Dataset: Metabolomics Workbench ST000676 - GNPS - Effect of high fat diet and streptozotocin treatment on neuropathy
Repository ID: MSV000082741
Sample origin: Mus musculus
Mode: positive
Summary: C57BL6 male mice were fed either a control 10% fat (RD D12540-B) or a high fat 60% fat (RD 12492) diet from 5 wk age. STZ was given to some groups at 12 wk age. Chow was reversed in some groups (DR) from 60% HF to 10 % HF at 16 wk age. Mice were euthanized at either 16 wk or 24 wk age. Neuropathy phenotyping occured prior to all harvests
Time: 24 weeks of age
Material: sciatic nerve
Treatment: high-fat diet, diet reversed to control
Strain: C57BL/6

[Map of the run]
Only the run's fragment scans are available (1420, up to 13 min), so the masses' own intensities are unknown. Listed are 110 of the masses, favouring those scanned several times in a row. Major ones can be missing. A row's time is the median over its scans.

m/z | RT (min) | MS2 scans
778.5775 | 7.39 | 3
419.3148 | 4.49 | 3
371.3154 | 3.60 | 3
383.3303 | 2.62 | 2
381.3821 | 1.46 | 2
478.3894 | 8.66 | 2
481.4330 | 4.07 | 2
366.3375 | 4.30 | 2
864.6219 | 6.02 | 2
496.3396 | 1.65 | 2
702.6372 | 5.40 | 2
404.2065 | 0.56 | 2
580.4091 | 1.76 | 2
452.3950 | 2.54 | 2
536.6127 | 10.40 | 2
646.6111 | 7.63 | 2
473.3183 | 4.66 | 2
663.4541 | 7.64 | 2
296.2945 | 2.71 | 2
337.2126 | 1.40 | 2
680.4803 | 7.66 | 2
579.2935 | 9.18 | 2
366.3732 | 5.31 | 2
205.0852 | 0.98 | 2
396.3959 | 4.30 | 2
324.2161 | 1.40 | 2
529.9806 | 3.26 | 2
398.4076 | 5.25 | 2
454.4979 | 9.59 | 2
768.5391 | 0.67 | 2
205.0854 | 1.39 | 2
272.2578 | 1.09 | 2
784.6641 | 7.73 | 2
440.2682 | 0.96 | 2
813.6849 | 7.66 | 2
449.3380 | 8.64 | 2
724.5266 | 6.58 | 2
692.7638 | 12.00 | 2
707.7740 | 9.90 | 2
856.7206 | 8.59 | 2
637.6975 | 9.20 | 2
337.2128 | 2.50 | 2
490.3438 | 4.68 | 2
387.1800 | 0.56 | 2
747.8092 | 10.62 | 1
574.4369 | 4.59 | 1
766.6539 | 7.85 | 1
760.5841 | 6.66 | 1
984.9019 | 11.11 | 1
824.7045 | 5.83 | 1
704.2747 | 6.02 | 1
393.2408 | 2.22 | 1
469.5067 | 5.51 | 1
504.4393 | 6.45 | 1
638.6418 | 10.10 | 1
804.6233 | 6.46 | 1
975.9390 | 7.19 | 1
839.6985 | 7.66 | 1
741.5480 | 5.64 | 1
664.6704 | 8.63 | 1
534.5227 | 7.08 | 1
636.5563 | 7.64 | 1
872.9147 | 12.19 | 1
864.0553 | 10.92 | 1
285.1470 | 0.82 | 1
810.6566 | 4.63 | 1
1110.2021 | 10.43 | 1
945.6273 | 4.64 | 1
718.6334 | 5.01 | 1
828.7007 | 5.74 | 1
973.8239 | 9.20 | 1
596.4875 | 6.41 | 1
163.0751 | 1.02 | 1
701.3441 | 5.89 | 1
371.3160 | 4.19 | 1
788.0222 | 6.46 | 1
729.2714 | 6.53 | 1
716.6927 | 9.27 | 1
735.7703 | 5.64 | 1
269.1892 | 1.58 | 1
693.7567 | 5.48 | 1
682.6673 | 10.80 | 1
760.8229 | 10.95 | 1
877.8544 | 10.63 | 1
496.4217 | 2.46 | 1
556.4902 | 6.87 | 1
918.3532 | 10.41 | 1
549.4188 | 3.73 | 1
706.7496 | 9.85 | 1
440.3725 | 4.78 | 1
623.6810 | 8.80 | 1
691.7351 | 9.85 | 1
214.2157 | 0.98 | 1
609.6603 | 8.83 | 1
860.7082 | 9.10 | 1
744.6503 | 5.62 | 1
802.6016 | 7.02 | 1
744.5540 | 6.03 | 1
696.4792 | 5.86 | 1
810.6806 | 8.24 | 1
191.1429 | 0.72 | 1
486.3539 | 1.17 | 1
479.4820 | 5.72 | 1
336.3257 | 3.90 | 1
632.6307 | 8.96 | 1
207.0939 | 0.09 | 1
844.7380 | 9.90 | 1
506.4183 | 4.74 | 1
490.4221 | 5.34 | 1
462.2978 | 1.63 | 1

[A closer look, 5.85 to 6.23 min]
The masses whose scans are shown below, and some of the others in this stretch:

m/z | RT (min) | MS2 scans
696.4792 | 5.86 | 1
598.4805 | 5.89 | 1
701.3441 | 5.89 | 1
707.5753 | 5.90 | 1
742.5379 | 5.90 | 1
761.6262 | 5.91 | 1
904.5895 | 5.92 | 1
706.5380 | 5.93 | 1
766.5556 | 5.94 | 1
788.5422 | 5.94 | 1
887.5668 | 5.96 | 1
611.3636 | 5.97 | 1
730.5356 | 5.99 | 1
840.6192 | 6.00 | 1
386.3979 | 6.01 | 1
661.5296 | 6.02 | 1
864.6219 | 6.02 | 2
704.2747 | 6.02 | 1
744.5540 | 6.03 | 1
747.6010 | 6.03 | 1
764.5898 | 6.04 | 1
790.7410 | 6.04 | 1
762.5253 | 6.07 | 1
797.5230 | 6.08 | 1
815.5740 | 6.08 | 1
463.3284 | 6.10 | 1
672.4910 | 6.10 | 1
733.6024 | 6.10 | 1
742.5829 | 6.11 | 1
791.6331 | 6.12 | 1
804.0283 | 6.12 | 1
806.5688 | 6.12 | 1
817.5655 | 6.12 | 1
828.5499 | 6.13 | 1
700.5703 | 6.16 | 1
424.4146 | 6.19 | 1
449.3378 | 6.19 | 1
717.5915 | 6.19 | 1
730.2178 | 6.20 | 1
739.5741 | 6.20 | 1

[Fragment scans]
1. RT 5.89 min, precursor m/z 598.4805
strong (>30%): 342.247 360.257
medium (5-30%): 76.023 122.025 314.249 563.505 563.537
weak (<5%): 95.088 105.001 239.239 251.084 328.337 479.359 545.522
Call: Best ion formula, uncertain: C35H68NO4S+. Confidence 0.66. Class: Carboxylic acids and derivatives.
Candidates for C35H67NO4S [M+H]+, with the chance of each: 2-[di(hexadecanoyl)amino]-3-sulfanylpropanoic acid, CCCCCCCCCCCCCCCC(=O)N(C(=O)CCCCCCCCCCCCCCC)C(CS)C(=O)O, p=24% | 2-(hexadecanoylamino)-3-hexadecanoylsulfanylpropanoic acid, CCCCCCCCCCCCCCCC(=O)NC(CSC(=O)CCCCCCCCCCCCCCC)C(=O)O, p=13% | none of these, p=63%
Assigned peaks: 342.247 = C19H36NO2S+ | 360.257 = C19H38NO3S+

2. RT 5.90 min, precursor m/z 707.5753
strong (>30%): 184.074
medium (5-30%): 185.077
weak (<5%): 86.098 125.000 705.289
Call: Best ion formula, uncertain: C38H80N2O7P+. Confidence 0.84. Class: Glycerophospholipids.
Assigned peaks: 184.074 = C5H15NO4P+

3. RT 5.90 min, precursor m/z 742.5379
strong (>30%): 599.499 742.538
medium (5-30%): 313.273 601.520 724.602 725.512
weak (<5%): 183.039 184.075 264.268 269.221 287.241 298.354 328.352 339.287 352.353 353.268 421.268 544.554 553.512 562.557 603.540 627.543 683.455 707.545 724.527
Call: [M+H]+ of PE 36:3, C41H76NO8P (rule-based lipid annotation).
Assigned peaks: 313.273 = C19H37O3+ | 601.520 = C39H69O4+ | 725.512 = C41H74O8P+ (NH3 lost) | 742.538 = precursor

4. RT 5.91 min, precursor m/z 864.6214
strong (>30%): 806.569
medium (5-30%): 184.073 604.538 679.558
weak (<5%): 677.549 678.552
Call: Best ion formula, uncertain: C46H88NO13+. What was isolated is the M+2 isotope of that ion.

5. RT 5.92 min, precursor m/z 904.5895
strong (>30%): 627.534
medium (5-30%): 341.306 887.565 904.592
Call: C47H87NO13P+; most likely C47H83O13P as [M+NH4]+. No structure assigned. Confidence 0.99.
Assigned peaks: 341.306 = C21H41O3+ | 627.534 = C41H71O4+ | 887.565 = C47H84O13P+ (NH3 lost) | 904.592 = precursor

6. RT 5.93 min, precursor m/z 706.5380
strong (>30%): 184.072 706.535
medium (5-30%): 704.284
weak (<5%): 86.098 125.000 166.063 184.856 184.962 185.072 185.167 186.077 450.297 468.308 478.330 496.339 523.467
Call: PC 30:0, C38H76NO8P, [M+H]+; phosphatidylcholine by its class-specific fragments.
Assigned peaks: 125.000 = C2H6O4P+ | 184.072 = C5H15NO4P+ | 468.308 = C22H47NO7P+ | 496.339 = C24H51NO7P+ | 706.535 = precursor

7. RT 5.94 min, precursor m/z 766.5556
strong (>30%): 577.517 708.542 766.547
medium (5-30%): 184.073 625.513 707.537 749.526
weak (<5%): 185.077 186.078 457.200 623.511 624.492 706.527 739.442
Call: phosphatidylglycerol (or its isomer BMP); PG 34:1; C40H77O10P; [M+NH4]+.
Assigned peaks: 577.517 = C37H69O4+ | 625.513 = C34H74O7P+

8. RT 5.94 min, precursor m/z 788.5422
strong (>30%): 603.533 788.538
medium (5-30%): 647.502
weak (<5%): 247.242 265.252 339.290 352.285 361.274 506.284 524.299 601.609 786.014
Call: Lipid: PS 36:2 (C42H78NO10P, [M+H]+).
Assigned peaks: 339.290 = C21H39O3+ | 352.285 = C21H38NO3+ | 603.533 = C39H71O4+ | 647.502 = C36H72O7P+ | 788.538 = precursor

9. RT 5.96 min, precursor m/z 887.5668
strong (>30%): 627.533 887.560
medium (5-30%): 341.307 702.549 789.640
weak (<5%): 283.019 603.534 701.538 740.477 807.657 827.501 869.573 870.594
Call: Appears at about the same time as scan 5, and together they fit one molecule, C47H83O13P, as [M+NH4]+ there and [M+H]+ here. A weak lead: PI 38:4, C47H83O13P, [M+H]+. Confidence 0.62.
Assigned peaks: 341.307 = C21H41O3+ | 627.533 = C41H71O4+ | 887.560 = precursor

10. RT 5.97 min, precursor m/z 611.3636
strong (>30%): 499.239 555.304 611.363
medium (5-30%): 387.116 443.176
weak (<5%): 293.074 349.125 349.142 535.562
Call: Best ion formula, uncertain: C40H52O3P+. Confidence 0.66. Class: Benzene and substituted derivatives.
Candidates for C40H51O3P [M+H]+, with the chance of each: CC(C)(C)c1ccc(OP(Oc2ccc(-c3ccccc3)cc2)Oc2ccc(C(C)(C)C)cc2C(C)(C)C)c(C(C)(C)C)c1 (in silico), p=10% | none of these, p=90%
Assigned peaks: 387.116 = C24H20O3P+ | 443.176 = C28H28O3P+ | 499.239 = C32H36O3P+ | 555.304 = C36H44O3P+ (C4H8 lost) | 611.363 = precursor

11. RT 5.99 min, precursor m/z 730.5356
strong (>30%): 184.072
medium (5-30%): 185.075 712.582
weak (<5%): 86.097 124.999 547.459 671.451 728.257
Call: Fragments are those of a phosphatidylcholine. Mass fits PC 32:2, C40H76NO8P, as [M+H]+. Only the total of carbons and double bonds is known.
Assigned peaks: 124.999 = C2H6O4P+ | 184.072 = C5H15NO4P+

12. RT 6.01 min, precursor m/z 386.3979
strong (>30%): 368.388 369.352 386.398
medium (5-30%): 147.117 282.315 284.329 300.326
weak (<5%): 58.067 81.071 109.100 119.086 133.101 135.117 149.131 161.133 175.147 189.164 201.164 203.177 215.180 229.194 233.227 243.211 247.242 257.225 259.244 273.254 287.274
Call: Composition C24H52NO2+; not identified further.

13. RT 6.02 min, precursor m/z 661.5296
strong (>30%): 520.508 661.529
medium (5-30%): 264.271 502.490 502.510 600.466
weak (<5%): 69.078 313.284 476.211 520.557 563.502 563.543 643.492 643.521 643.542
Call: Likely the lipid PE-Cer 34:1;O2 (C36H73N2O6P, [M+H]+). Confidence 0.72.
Assigned peaks: 520.508 = C34H66NO2+ | 661.529 = precursor

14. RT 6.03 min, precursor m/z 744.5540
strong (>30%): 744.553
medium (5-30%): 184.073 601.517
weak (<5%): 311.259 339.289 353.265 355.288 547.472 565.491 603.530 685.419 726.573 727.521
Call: Best ion formula, uncertain: C41H79NO8P+. Confidence 0.77. Class: Glycerophospholipids.
Assigned peaks: 184.073 = C5H15NO4P+ | 311.259 = C19H35O3+ | 547.472 = C35H63O4+ | 601.517 = C39H69O4+ | 744.553 = precursor

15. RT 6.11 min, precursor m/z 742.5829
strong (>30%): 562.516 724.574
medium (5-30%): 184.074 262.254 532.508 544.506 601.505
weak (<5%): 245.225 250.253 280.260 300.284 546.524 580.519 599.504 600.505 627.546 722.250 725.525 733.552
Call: C42H80NO9+; most likely C42H79NO9 as [M+H]+. No structure assigned. Confidence 0.98. Class: Sphingolipids.
Assigned peaks: 262.254 = C18H32N+ | 532.508 = C35H66NO2+ | 562.516 = C36H68NO3+ | 601.505 = C35H69O7+ | 724.574 = C42H78NO8+ (H2O lost)

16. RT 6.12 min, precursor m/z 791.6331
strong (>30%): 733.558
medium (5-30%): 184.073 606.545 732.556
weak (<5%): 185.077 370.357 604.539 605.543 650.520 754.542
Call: Best ion formula, uncertain: C44H89NO8P+. What was isolated is the M+1 isotope of that ion. Confidence 0.61.

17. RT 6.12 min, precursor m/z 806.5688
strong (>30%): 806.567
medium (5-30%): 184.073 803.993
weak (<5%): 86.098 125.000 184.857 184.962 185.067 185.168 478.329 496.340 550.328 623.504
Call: Fragments are those of a phosphatidylcholine. Mass fits PC 38:6, C46H80NO8P, as [M+H]+.
Assigned peaks: 125.000 = C2H6O4P+ | 184.073 = C5H15NO4P+ | 550.328 = C30H49NO6P+ | 806.567 = precursor

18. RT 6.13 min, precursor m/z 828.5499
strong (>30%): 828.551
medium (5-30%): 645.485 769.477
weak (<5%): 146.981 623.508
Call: Comes out with scan 17, and the two masses fit one molecule, C46H80NO8P, as [M+H]+ there and [M+Na]+ here. The ion is then C46H80NNaO8P+.
Assigned peaks: 769.477 = C43H71NaO8P+ (C3H9N lost) | 828.551 = precursor

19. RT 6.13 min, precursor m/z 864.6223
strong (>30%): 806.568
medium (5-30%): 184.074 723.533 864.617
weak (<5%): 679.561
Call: Best ion formula, uncertain: C46H88NO13+. What was isolated is the M+2 isotope of that ion.

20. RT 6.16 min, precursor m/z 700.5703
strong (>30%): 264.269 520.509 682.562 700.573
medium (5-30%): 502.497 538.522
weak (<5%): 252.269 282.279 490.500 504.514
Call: Lipid: HexCer 18:1;O2/16:0 (C40H77NO8, [M+H]+).
Assigned peaks: 264.269 = C18H34N+ | 502.497 = C34H64NO+ | 520.509 = C34H66NO2+ | 538.522 = C34H68NO3+ | 682.562 = C40H76NO7+ (H2O lost) | 700.573 = precursor

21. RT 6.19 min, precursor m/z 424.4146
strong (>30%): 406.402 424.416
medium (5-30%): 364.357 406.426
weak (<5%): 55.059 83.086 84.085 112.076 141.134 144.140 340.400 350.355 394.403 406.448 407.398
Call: Composition C27H54NO2+; not identified further. Confidence 0.98.
Candidates, with the chance of each: CCCCCCCCCCCCCCCCCCCCC(O)C(=O)N1CCCCC1 as [M+H]+ (in silico), p=8% | (4-ethyl-2-henicosyl-5H-1,3-oxazol-4-yl)methanol, CCCCCCCCCCCCCCCCCCCCCC1=NC(CC)(CO)CO1 as [M+H]+, p=3% | C=CC[N+](CCCCCCCCC=CCCCCCCCC)(CC(C)O)CC(C)O as [M]+, p=3% | none of these, p=86%
Assigned peaks: 112.076 = C6H10NO+ | 364.357 = C24H46NO+ (C3H8O lost) | 406.402 = C27H52NO+ (H2O lost) | 424.416 = precursor

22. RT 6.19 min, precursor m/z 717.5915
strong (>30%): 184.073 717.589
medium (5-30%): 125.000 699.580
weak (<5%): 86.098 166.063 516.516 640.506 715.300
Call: Lipid: SM 35:1;O2 (C40H81N2O6P, [M+H]+).
Assigned peaks: 125.000 = C2H6O4P+ | 184.073 = C5H15NO4P+ | 699.580 = C40H80N2O5P+ (H2O lost) | 717.589 = precursor

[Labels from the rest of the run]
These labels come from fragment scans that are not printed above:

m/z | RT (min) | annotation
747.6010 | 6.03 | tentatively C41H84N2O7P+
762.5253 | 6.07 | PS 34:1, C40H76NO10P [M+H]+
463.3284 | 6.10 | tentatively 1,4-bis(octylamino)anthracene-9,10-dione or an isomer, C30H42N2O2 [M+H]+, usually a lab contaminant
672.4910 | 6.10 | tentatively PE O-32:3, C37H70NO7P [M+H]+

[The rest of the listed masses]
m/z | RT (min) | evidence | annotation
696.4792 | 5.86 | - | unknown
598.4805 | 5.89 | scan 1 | tentatively C35H68NO4S+
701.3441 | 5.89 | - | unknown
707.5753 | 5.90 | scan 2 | tentatively C38H80N2O7P+
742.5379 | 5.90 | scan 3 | PE 36:3, C41H76NO8P [M+H]+
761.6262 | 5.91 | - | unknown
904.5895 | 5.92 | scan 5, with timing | probably [M+NH4]+ of the molecule that gives 887.5668 (tentatively PI 38:4)
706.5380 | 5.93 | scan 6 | PC 30:0, C38H76NO8P [M+H]+
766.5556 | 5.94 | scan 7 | PG 34:1 or its isomer BMP, C40H77O10P [M+NH4]+
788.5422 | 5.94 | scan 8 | PS 36:2, C42H78NO10P [M+H]+
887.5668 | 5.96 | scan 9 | tentatively PI 38:4, C47H83O13P [M+H]+
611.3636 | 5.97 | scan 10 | tentatively C40H52O3P+
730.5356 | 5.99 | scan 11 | PC 32:2, C40H76NO8P [M+H]+
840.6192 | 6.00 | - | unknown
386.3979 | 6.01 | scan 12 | probably C24H52NO2+
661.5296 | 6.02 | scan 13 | likely PE-Cer 34:1;O2, C36H73N2O6P [M+H]+
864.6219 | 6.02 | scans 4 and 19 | perhaps an isotope peak of C46H88NO13+
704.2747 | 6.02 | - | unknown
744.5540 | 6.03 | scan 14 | tentatively C41H79NO8P+
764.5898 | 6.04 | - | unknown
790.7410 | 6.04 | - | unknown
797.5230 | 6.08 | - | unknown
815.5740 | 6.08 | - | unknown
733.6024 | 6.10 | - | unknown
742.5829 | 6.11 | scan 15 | probably C42H79NO9 [M+H]+
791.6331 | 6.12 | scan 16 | perhaps an isotope peak of C44H89NO8P+
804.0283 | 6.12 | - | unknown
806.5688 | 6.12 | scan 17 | PC 38:6, C46H80NO8P [M+H]+
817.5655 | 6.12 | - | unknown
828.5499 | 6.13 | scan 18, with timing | probably [M+Na]+ of the molecule that gives 806.5688 (PC 38:6)
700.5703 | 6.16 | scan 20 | HexCer 18:1;O2/16:0, C40H77NO8 [M+H]+
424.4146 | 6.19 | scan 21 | C27H54NO2+
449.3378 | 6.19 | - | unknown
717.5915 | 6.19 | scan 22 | SM 35:1;O2, C40H81N2O6P [M+H]+
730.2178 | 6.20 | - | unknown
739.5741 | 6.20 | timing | probably [M+Na]+ of the molecule that gives 717.5915 (SM 35:1;O2)

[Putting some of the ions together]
- At 5.96 min, 2 masses probably come from one molecule, tentatively PI 38:4 (C47H83O13P): 887.5668 [M+H]+ and 904.5895 [M+NH4]+.
- At 6.12 min, 2 masses probably come from one molecule, PC 38:6 (C46H80NO8P): 806.5688 [M+H]+ and 828.5499 [M+Na]+.
- At 6.19 min, 2 masses probably come from one molecule, SM 35:1;O2 (C40H81N2O6P): 717.5915 [M+H]+ and 739.5741 [M+Na]+.